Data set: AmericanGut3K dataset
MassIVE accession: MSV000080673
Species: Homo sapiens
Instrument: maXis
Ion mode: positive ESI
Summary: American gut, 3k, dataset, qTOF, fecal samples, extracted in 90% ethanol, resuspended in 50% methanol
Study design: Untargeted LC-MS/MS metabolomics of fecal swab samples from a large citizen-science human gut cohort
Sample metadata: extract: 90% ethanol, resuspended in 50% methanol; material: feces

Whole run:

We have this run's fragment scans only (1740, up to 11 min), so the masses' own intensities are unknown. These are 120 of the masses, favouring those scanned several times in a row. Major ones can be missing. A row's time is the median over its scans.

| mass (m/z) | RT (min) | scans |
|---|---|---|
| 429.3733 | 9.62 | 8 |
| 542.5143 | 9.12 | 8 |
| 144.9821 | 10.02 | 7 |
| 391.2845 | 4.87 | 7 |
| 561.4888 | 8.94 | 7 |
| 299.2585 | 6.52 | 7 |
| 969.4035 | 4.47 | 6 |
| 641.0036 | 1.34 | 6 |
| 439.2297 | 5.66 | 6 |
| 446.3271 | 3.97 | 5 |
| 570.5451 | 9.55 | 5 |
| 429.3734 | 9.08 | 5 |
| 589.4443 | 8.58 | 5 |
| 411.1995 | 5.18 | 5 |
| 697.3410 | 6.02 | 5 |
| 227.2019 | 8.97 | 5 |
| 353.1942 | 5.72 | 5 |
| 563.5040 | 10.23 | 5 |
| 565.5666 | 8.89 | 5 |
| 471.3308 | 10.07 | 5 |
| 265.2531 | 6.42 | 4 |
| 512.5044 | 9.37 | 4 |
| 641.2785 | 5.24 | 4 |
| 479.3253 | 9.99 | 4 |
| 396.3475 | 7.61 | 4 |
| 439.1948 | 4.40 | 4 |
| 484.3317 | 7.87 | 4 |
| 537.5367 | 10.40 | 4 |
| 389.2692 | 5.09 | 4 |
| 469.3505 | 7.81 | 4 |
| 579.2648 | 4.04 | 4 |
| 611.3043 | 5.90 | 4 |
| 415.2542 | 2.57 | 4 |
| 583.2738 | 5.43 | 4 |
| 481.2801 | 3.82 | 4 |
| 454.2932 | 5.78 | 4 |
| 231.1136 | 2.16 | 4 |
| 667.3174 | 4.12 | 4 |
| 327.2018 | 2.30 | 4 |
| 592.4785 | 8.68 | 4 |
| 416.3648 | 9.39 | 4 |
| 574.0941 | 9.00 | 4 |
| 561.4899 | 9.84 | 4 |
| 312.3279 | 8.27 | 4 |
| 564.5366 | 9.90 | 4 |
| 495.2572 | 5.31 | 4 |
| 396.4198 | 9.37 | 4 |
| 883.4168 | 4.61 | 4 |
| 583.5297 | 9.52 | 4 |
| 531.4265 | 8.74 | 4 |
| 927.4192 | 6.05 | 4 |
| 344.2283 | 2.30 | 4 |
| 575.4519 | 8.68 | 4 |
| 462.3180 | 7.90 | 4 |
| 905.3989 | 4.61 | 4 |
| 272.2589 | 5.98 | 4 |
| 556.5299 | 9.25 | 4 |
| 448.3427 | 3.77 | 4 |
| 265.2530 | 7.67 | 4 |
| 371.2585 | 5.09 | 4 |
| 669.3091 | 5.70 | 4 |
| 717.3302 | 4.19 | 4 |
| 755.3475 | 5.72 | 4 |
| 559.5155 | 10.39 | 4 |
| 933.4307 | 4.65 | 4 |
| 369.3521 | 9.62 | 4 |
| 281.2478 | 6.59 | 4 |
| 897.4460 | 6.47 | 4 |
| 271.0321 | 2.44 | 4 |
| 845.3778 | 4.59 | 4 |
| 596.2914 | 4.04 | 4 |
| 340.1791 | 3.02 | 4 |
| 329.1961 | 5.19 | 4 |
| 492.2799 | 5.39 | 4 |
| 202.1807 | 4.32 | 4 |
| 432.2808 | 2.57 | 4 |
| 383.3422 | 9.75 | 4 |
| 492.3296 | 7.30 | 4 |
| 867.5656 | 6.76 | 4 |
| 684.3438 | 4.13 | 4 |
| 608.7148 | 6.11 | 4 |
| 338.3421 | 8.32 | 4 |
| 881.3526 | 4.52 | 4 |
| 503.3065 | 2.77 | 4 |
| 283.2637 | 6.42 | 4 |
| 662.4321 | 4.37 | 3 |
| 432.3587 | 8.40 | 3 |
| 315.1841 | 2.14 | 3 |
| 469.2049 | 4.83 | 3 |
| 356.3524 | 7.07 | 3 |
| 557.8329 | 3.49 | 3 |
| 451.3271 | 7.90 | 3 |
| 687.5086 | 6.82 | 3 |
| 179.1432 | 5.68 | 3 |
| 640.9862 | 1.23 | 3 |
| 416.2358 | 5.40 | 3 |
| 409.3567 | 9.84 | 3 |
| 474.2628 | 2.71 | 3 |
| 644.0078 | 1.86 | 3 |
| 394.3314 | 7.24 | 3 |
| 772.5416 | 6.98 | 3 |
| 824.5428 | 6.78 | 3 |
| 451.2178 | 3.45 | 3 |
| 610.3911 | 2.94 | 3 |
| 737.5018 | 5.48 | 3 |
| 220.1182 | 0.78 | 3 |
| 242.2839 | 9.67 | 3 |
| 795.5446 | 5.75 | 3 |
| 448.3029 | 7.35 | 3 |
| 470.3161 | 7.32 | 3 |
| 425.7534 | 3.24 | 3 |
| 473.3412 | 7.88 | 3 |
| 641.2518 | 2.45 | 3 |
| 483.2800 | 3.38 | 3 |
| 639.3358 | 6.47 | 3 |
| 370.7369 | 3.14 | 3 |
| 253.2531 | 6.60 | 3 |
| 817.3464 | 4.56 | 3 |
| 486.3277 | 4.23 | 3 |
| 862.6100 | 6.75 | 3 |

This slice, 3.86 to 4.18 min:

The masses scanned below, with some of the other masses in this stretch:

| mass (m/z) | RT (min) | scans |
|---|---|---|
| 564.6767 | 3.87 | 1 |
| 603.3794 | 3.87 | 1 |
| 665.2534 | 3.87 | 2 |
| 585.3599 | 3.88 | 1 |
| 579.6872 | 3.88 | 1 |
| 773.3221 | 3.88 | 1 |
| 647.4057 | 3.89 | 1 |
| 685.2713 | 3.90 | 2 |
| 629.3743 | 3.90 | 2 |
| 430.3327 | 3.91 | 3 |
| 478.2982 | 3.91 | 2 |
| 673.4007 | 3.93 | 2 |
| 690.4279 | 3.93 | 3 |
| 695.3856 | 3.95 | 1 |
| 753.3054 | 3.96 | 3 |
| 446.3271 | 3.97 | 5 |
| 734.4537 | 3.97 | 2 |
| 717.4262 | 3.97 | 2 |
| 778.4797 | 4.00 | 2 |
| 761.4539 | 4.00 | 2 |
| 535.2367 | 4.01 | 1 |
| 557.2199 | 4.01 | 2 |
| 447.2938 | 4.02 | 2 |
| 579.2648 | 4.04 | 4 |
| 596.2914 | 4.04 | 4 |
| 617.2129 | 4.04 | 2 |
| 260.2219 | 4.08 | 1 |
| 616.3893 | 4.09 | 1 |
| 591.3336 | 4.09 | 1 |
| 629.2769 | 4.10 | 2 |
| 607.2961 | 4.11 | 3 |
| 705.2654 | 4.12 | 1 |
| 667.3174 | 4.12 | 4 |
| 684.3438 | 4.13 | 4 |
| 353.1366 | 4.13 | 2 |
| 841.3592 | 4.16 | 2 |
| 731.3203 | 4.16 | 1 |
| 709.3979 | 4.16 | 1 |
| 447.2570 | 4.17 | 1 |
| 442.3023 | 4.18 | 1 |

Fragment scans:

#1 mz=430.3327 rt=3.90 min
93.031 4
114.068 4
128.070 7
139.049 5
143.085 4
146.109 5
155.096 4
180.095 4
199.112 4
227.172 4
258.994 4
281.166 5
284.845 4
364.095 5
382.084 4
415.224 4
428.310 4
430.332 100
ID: Best ion formula, uncertain: C27H44NO3+.

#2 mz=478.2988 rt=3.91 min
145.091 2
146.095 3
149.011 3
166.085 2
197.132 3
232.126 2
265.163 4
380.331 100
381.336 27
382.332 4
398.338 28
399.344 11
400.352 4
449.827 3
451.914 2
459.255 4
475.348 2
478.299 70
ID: Best ion formula, uncertain: C27H44NO4S+. Confidence 0.63.
Peak formulas, by exact mass: 380.331 C27H42N+ loss of H2O4S; 478.299 C27H44NO4S+ (precursor)

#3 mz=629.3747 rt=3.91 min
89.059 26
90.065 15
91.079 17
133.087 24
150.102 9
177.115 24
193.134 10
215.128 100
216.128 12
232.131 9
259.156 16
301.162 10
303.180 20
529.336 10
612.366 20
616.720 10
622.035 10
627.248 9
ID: Best ion formula, uncertain: C29H57O14+. Confidence 0.62.
Possible structures for C29H56O14 [M+H]+ (probability): C#CCOCCOCCOCCOCCOCCOCCOCCOCCOCCOCCOCCOCCOCCO, p=0.42; not listed, p=0.58
Peak formulas, by exact mass: 89.059 C4H9O2+; 133.087 C6H13O3+; 215.128 C11H19O4+; 303.180 C15H27O6+; 529.336 C28H49O9+

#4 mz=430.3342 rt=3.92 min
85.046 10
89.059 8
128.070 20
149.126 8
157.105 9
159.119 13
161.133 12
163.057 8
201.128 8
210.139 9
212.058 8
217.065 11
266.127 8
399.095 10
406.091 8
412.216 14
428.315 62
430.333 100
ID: Small ions: 161.133 C12H17+. No formula scored well. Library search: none.

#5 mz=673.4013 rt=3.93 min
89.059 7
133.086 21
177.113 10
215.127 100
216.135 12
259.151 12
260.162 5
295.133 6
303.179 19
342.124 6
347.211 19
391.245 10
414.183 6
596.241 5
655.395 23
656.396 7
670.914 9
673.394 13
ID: Best ion formula, uncertain: C31H61O15+. A better scan would help confirm this. Confidence 0.80.
Peak formulas, by exact mass: 133.086 C6H13O3+; 177.113 C8H17O4+; 215.127 C11H19O4+; 295.133 C19H19O3+; 673.394 C31H61O15+ (precursor)

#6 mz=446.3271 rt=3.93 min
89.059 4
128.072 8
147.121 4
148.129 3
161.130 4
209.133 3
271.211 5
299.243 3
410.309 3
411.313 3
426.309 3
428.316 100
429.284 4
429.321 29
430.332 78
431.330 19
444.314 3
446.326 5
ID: The ion is C27H44NO4+. A better scan would help confirm this.

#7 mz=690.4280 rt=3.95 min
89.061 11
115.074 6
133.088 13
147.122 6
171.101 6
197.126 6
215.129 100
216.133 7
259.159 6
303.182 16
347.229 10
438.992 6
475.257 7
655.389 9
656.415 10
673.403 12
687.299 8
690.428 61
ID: Likely formula C31H60O15 ([M+NH4]+, ion C31H64NO15+). A better scan would help confirm this. Confidence 0.88.
Possible structures for C31H60O15 [M+NH4]+ (probability): O=C(O)CCCCCCCC(=O)OCCOCCOCCOCCOCCOCCOCCOCCOCCOCCOCCO (in silico), p=0.16; not listed, p=0.84
Peak formulas, by exact mass: 215.129 C11H19O4+; 303.182 C15H27O6+; 655.389 C31H59O14+ loss of H2O + NH3; 673.403 C31H61O15+ loss of NH3; 690.428 C31H64NO15+ (precursor)

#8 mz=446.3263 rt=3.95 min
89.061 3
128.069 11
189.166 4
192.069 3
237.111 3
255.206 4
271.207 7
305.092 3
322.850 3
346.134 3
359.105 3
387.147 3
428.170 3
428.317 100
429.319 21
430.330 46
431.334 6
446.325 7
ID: The ion is C27H44NO4+. A better scan would help confirm this. Confidence 0.95.
Peak formulas, by exact mass: 271.207 C19H27O+; 428.317 C27H42NO3+ loss of H2O; 446.325 C27H44NO4+ (precursor)

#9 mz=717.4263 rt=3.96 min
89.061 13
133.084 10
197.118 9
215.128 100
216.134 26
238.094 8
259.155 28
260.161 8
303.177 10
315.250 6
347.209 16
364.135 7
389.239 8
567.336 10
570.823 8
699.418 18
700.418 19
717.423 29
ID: Likely formula C33H64O16 ([M+H]+, ion C33H65O16+). A better scan would help confirm this. Confidence 0.89.
Possible structures for C33H64O16 [M+H]+ (probability): O=C(O)CCCCCCCC(=O)OCCOCCOCCOCCOCCOCCOCCOCCOCCOCCOCCOCCO (in silico), p=0.07; O=C(CCCCCCCC(=O)OCCOCCOCCOCCOCCOCCO)OCCOCCOCCOCCOCCOCCO (in silico), p=0.03; not listed, p=0.90
Peak formulas, by exact mass: 197.118 C11H17O3+; 215.128 C11H19O4+; 259.155 C13H23O5+; 699.418 C33H63O15+ loss of H2O; 717.423 C33H65O16+ (precursor)

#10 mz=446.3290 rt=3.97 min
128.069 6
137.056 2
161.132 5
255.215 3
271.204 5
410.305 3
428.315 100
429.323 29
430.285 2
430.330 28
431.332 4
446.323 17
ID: Best ion formula, uncertain: C27H44NO4+. A better scan would help confirm this.

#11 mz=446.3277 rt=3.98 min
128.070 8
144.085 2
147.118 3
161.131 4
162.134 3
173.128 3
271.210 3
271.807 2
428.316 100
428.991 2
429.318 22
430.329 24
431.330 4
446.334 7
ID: The ion is C27H44NO4+. A better scan would help confirm this. Confidence 0.95.
Peak formulas, by exact mass: 428.316 C27H42NO3+ loss of H2O

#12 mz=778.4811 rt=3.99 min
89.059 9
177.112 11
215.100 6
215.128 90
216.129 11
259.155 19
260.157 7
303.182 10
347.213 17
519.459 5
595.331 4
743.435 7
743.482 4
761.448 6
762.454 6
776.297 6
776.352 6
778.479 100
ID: Likely formula C35H68O17 ([M+NH4]+, ion C35H72NO17+). A better scan would help confirm this. Confidence 0.90.
Possible structures for C35H68O17 [M+NH4]+ (probability): O=C(O)CCCCCCCC(=O)OCCOCCOCCOCCOCCOCCOCCOCCOCCOCCOCCOCCOCCO (in silico), p=0.16; not listed, p=0.84
Peak formulas, by exact mass: 89.059 C4H9O2+; 177.112 C8H17O4+; 215.128 C11H19O4+; 259.155 C13H23O5+; 778.479 C35H72NO17+ (precursor)

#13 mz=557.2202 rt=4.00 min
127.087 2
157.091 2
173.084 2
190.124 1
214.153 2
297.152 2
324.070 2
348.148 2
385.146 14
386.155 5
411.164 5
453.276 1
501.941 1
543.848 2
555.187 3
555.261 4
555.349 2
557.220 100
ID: Neutral losses: C6H10O4 to 411.164. Small ions: 127.087 C6H11N2O+. No formula scored well. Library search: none.

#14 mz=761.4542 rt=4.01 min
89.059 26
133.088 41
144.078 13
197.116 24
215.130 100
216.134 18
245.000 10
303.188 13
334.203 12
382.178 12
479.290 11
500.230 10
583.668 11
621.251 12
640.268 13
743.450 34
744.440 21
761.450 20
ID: Appears at about the same time as scan 12, and together they fit one molecule, C35H68O17, as [M+NH4]+ there and [M+H]+ here. That would make the ion C35H69O17+.

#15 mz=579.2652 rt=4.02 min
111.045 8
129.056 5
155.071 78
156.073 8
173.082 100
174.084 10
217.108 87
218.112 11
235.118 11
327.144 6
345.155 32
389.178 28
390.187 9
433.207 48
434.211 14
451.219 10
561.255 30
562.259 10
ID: Likely formula C26H42O14 ([M+H]+, ion C26H43O14+). Confidence 0.70.
Possible structures for C26H42O14 [M+H]+ (probability): O=C(O)CCCCC(=O)OCCOCCOC(=O)CCCCC(=O)OCCOCCOC(=O)CCCCC(=O)O (in silico), p=0.18; not listed, p=0.82
Peak formulas, by exact mass: 111.045 C6H7O2+; 155.071 C8H11O3+; 173.082 C8H13O4+; 217.108 C10H17O5+; 235.118 C10H19O6+; 327.144 C16H23O7+; 345.155 C16H25O8+; 433.207 C20H33O10+; 451.219 C20H35O11+; 561.255 C26H41O13+ loss of H2O

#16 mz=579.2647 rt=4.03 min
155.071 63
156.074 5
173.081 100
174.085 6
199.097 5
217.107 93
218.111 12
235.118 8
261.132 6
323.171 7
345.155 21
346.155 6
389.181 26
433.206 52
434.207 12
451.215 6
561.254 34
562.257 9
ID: Likely formula C26H42O14 ([M+H]+, ion C26H43O14+). Confidence 0.70.
Possible structures for C26H42O14 [M+H]+ (probability): O=C(O)CCCCC(=O)OCCOCCOC(=O)CCCCC(=O)OCCOCCOC(=O)CCCCC(=O)O (in silico), p=0.18; not listed, p=0.82
Peak formulas, by exact mass: 155.071 C8H11O3+; 173.081 C8H13O4+; 199.097 C10H15O4+; 217.107 C10H17O5+; 235.118 C10H19O6+; 323.171 C14H27O8+; 345.155 C16H25O8+; 389.181 C18H29O9+; 433.206 C20H33O10+; 561.254 C26H41O13+ loss of H2O

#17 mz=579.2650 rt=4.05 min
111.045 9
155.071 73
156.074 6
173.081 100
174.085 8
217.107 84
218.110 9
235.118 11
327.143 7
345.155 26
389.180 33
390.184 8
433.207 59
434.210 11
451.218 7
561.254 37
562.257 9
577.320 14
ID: Likely formula C26H42O14 ([M+H]+, ion C26H43O14+). Confidence 0.70.
Possible structures for C26H42O14 [M+H]+ (probability): O=C(O)CCCCC(=O)OCCOCCOC(=O)CCCCC(=O)OCCOCCOC(=O)CCCCC(=O)O (in silico), p=0.18; not listed, p=0.82
Peak formulas, by exact mass: 111.045 C6H7O2+; 155.071 C8H11O3+; 173.081 C8H13O4+; 217.107 C10H17O5+; 235.118 C10H19O6+; 327.143 C16H23O7+; 345.155 C16H25O8+; 389.180 C18H29O9+; 433.207 C20H33O10+; 451.218 C20H35O11+; 561.254 C26H41O13+ loss of H2O

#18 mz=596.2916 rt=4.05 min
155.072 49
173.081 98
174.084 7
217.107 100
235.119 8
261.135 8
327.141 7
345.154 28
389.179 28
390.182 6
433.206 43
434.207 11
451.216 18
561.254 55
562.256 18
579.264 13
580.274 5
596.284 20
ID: Appears at about the same time as scan 15, and together they fit one molecule, C26H42O14, as [M+H]+ there and [M+NH4]+ here. So this ion is probably C26H46NO14+.
Possible structures for C26H42O14 [M+NH4]+ (probability): O=C(O)CCCCC(=O)OCCOCCOC(=O)CCCCC(=O)OCCOCCOC(=O)CCCCC(=O)O (in silico), p=0.19; not listed, p=0.81
Peak formulas, by exact mass: 173.081 C8H13O4+; 217.107 C10H17O5+; 235.119 C10H19O6+; 261.135 C12H21O6+; 345.154 C16H25O8+; 433.206 C20H33O10+; 561.254 C26H41O13+ loss of H2O + NH3; 579.264 C26H43O14+ loss of NH3

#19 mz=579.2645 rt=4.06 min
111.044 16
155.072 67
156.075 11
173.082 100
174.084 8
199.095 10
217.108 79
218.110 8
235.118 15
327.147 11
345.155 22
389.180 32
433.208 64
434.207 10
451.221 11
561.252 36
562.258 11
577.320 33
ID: Best ion formula, uncertain: C26H43O14+. Confidence 0.72.
Possible structures for C26H42O14 [M+H]+ (probability): O=C(O)CCCCC(=O)OCCOCCOC(=O)CCCCC(=O)OCCOCCOC(=O)CCCCC(=O)O (in silico), p=0.18; not listed, p=0.82
Peak formulas, by exact mass: 111.044 C6H7O2+; 173.082 C8H13O4+; 217.108 C10H17O5+; 235.118 C10H19O6+; 345.155 C16H25O8+; 389.180 C18H29O9+; 433.208 C20H33O10+

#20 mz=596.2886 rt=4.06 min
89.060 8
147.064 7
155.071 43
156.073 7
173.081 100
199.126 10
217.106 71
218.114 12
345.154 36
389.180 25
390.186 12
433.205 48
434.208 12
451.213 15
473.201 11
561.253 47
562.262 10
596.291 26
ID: Comes out with scan 15, and together they fit one molecule, C26H42O14, as [M+H]+ there and [M+NH4]+ here. So this ion is probably C26H46NO14+.
Possible structures for C26H42O14 [M+NH4]+ (probability): O=C(O)CCCCC(=O)OCCOCCOC(=O)CCCCC(=O)OCCOCCOC(=O)CCCCC(=O)O (in silico), p=0.19; not listed, p=0.81
Peak formulas, by exact mass: 89.060 C4H9O2+; 155.071 C8H11O3+; 173.081 C8H13O4+; 217.106 C10H17O5+; 345.154 C16H25O8+; 389.180 C18H29O9+; 562.262 C26H42O13+•; 596.291 C26H46NO14+ (precursor)

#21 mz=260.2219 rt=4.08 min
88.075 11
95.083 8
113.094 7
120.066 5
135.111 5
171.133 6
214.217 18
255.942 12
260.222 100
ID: Likely formula C14H29NO3 ([M+H]+, ion C14H30NO3+).

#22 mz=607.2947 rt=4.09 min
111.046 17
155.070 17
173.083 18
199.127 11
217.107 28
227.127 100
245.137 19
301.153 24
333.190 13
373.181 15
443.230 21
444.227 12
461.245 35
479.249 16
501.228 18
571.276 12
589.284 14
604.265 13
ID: Level 4: C31H36F2N8O3 | [M+H]+.
Peak formulas, by exact mass: 111.046 C3H8FO3+; 217.107 C9H11N7+•; 245.137 C8H17N6O3+; 333.190 C18H23F2N4+; 479.249 C25H29F2N8+; 501.228 C27H28FN7O2+•; 571.276 C31H33F2N8O+ loss of 2 H2O; 589.284 C31H35F2N8O2+ loss of H2O

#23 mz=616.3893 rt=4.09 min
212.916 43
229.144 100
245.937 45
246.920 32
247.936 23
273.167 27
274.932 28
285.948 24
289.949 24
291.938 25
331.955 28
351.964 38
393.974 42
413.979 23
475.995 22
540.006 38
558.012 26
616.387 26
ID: Best ion formula, uncertain: C28H58NO13+. A better scan would help confirm this. Some main peaks are unassigned, so the spectrum may be mixed.

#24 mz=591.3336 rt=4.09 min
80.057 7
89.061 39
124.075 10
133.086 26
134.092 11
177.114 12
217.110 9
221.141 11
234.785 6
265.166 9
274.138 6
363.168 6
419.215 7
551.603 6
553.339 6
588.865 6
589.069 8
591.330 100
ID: Small ions: 133.086 C6H13O3+, 89.061 C4H9O2+. Possible markers: 133.086 (polyethylene glycol unit), 89.061 (polyethylene glycol unit). No formula scored well. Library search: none.

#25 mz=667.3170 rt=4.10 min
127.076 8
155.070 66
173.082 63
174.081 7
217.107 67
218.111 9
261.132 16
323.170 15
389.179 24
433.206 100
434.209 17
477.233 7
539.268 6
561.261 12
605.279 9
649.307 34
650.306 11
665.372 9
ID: Likely formula C30H50O16 ([M+H]+, ion C30H51O16+). Confidence 0.94. Likely class: Carboxylic acids and derivatives.
Peak formulas, by exact mass: 127.076 C7H11O2+; 155.070 C8H11O3+; 173.082 C8H13O4+; 217.107 C10H17O5+; 323.170 C14H27O8+; 433.206 C20H33O10+; 477.233 C22H37O11+; 649.307 C30H49O15+ loss of H2O

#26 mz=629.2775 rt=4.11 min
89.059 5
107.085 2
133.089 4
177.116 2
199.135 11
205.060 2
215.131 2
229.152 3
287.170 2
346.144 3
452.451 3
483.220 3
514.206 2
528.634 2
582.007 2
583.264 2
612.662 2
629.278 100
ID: Appears at about the same time as scan 22, and together they fit one molecule, C31H36F2N8O3, as [M+H]+ there and [M+Na]+ here. Without that clue: Neutral losses: C6H10O4 to 483.220. Small ions: 107.085 C8H11+. No formula scored well. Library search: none.

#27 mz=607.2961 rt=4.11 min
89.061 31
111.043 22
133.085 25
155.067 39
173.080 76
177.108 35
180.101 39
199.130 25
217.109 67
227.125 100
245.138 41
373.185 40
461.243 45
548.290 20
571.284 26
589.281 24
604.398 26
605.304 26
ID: No formula scored well. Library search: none.

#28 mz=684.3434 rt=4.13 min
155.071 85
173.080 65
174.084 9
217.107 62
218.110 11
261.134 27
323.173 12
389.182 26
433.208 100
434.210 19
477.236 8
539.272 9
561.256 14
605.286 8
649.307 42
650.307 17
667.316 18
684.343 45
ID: Appears at about the same time as scan 25, and the two masses fit one molecule, C30H50O16, as [M+H]+ there and [M+NH4]+ here. That would make the ion C30H54NO16+.
Possible structures for C30H50O16 [M+NH4]+ (probability): O=C(O)CCCCC(=O)OCCOCCOC(=O)CCCCC(=O)OCCOCCOC(=O)CCCCC(=O)OCCOCCO (in silico), p=0.16; not listed, p=0.84
Peak formulas, by exact mass: 155.071 C8H11O3+; 217.107 C10H17O5+; 261.134 C12H21O6+; 323.173 C17H25NO5+•; 389.182 C18H29O9+; 433.208 C20H33O10+; 539.272 C24H43O13+; 649.307 C30H49O15+ loss of H2O + NH3; 667.316 C30H51O16+ loss of NH3; 684.343 C30H54NO16+ (precursor)

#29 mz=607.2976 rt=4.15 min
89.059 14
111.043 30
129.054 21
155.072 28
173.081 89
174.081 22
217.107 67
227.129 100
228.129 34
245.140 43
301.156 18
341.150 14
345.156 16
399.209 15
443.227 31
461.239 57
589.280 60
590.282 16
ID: Neutral losses: C6H10O4 to 461.239. Small ions: 173.081 C8H13O4+. No formula scored well. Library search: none.

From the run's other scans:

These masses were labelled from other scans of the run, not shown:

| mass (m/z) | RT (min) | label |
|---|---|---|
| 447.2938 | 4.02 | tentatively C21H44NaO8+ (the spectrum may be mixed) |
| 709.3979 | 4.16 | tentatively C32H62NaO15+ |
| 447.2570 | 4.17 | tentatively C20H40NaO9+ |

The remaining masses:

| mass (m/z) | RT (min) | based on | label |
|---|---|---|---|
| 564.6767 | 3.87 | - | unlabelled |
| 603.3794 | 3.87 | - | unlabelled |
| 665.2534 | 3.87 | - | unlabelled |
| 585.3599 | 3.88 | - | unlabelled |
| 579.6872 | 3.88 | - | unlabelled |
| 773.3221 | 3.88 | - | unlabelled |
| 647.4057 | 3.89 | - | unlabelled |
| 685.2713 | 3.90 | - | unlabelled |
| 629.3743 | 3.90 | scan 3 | tentatively C29H57O14+, in a PEG-type series, so probably a contaminant |
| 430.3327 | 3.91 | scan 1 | tentatively C27H44NO3+ |
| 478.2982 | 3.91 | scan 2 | tentatively C27H44NO4S+ |
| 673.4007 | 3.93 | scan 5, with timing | probably [M+H]+ of the molecule that gives 690.4279 (C31H60O15) |
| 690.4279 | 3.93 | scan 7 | probably C31H60O15 [M+NH4]+ |
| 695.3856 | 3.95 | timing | probably [M+Na]+ of the molecule that gives 690.4279 (C31H60O15) |
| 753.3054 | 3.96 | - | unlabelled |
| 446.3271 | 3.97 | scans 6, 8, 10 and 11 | probably C27H44NO4+ |
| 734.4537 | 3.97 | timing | probably [M+NH4]+ of the molecule that gives 717.4262 (C33H64O16), in a PEG-type series, so probably a contaminant |
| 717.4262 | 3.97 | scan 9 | probably C33H64O16 [M+H]+, in a PEG-type series, so probably a contaminant |
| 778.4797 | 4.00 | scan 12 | probably C35H68O17 [M+NH4]+ |
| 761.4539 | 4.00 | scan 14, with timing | probably [M+H]+ of the molecule that gives 778.4797 (C35H68O17) |
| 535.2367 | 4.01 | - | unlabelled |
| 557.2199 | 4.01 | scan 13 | unlabelled |
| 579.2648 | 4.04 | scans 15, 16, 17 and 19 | probably C26H42O14 [M+H]+ |
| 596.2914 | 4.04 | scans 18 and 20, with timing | probably [M+NH4]+ of the molecule that gives 579.2648 (C26H42O14) |
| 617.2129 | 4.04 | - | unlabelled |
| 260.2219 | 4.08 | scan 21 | probably C14H29NO3 [M+H]+ |
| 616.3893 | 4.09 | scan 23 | tentatively C28H58NO13+ (the spectrum may be mixed) |
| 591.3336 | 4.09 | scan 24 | unlabelled |
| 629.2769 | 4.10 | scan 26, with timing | probably [M+Na]+ of the molecule that gives 607.2961 (C31H36F2N8O3) |
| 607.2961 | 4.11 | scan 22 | probably C31H36F2N8O3 [M+H]+ |
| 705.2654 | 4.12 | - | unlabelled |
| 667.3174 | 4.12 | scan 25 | probably C30H50O16 [M+H]+ |
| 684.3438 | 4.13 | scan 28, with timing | probably [M+NH4]+ of the molecule that gives 667.3174 (C30H50O16) |
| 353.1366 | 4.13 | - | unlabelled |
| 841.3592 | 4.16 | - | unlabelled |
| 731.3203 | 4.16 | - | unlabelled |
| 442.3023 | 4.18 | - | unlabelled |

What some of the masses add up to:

- At 3.93 min, 3 masses probably come from one molecule, C31H60O15: 690.4279 [M+NH4]+, 673.4007 [M+H]+ and 695.3856 [M+Na]+.
- At 3.97 min, 2 masses probably come from one molecule, C33H64O16, in a PEG-type series, so probably a contaminant: 717.4262 [M+H]+ and 734.4537 [M+NH4]+.
- At 4.00 min, 2 masses probably come from one molecule, C35H68O17: 778.4797 [M+NH4]+ and 761.4539 [M+H]+.
- At 4.04 min, 2 masses probably come from one molecule, C26H42O14: 579.2648 [M+H]+ and 596.2914 [M+NH4]+.
- At 4.11 min, 2 masses probably come from one molecule, C31H36F2N8O3: 607.2961 [M+H]+ and 629.2769 [M+Na]+.
- At 4.12 min, 2 masses probably come from one molecule, C30H50O16: 667.3174 [M+H]+ and 684.3438 [M+NH4]+.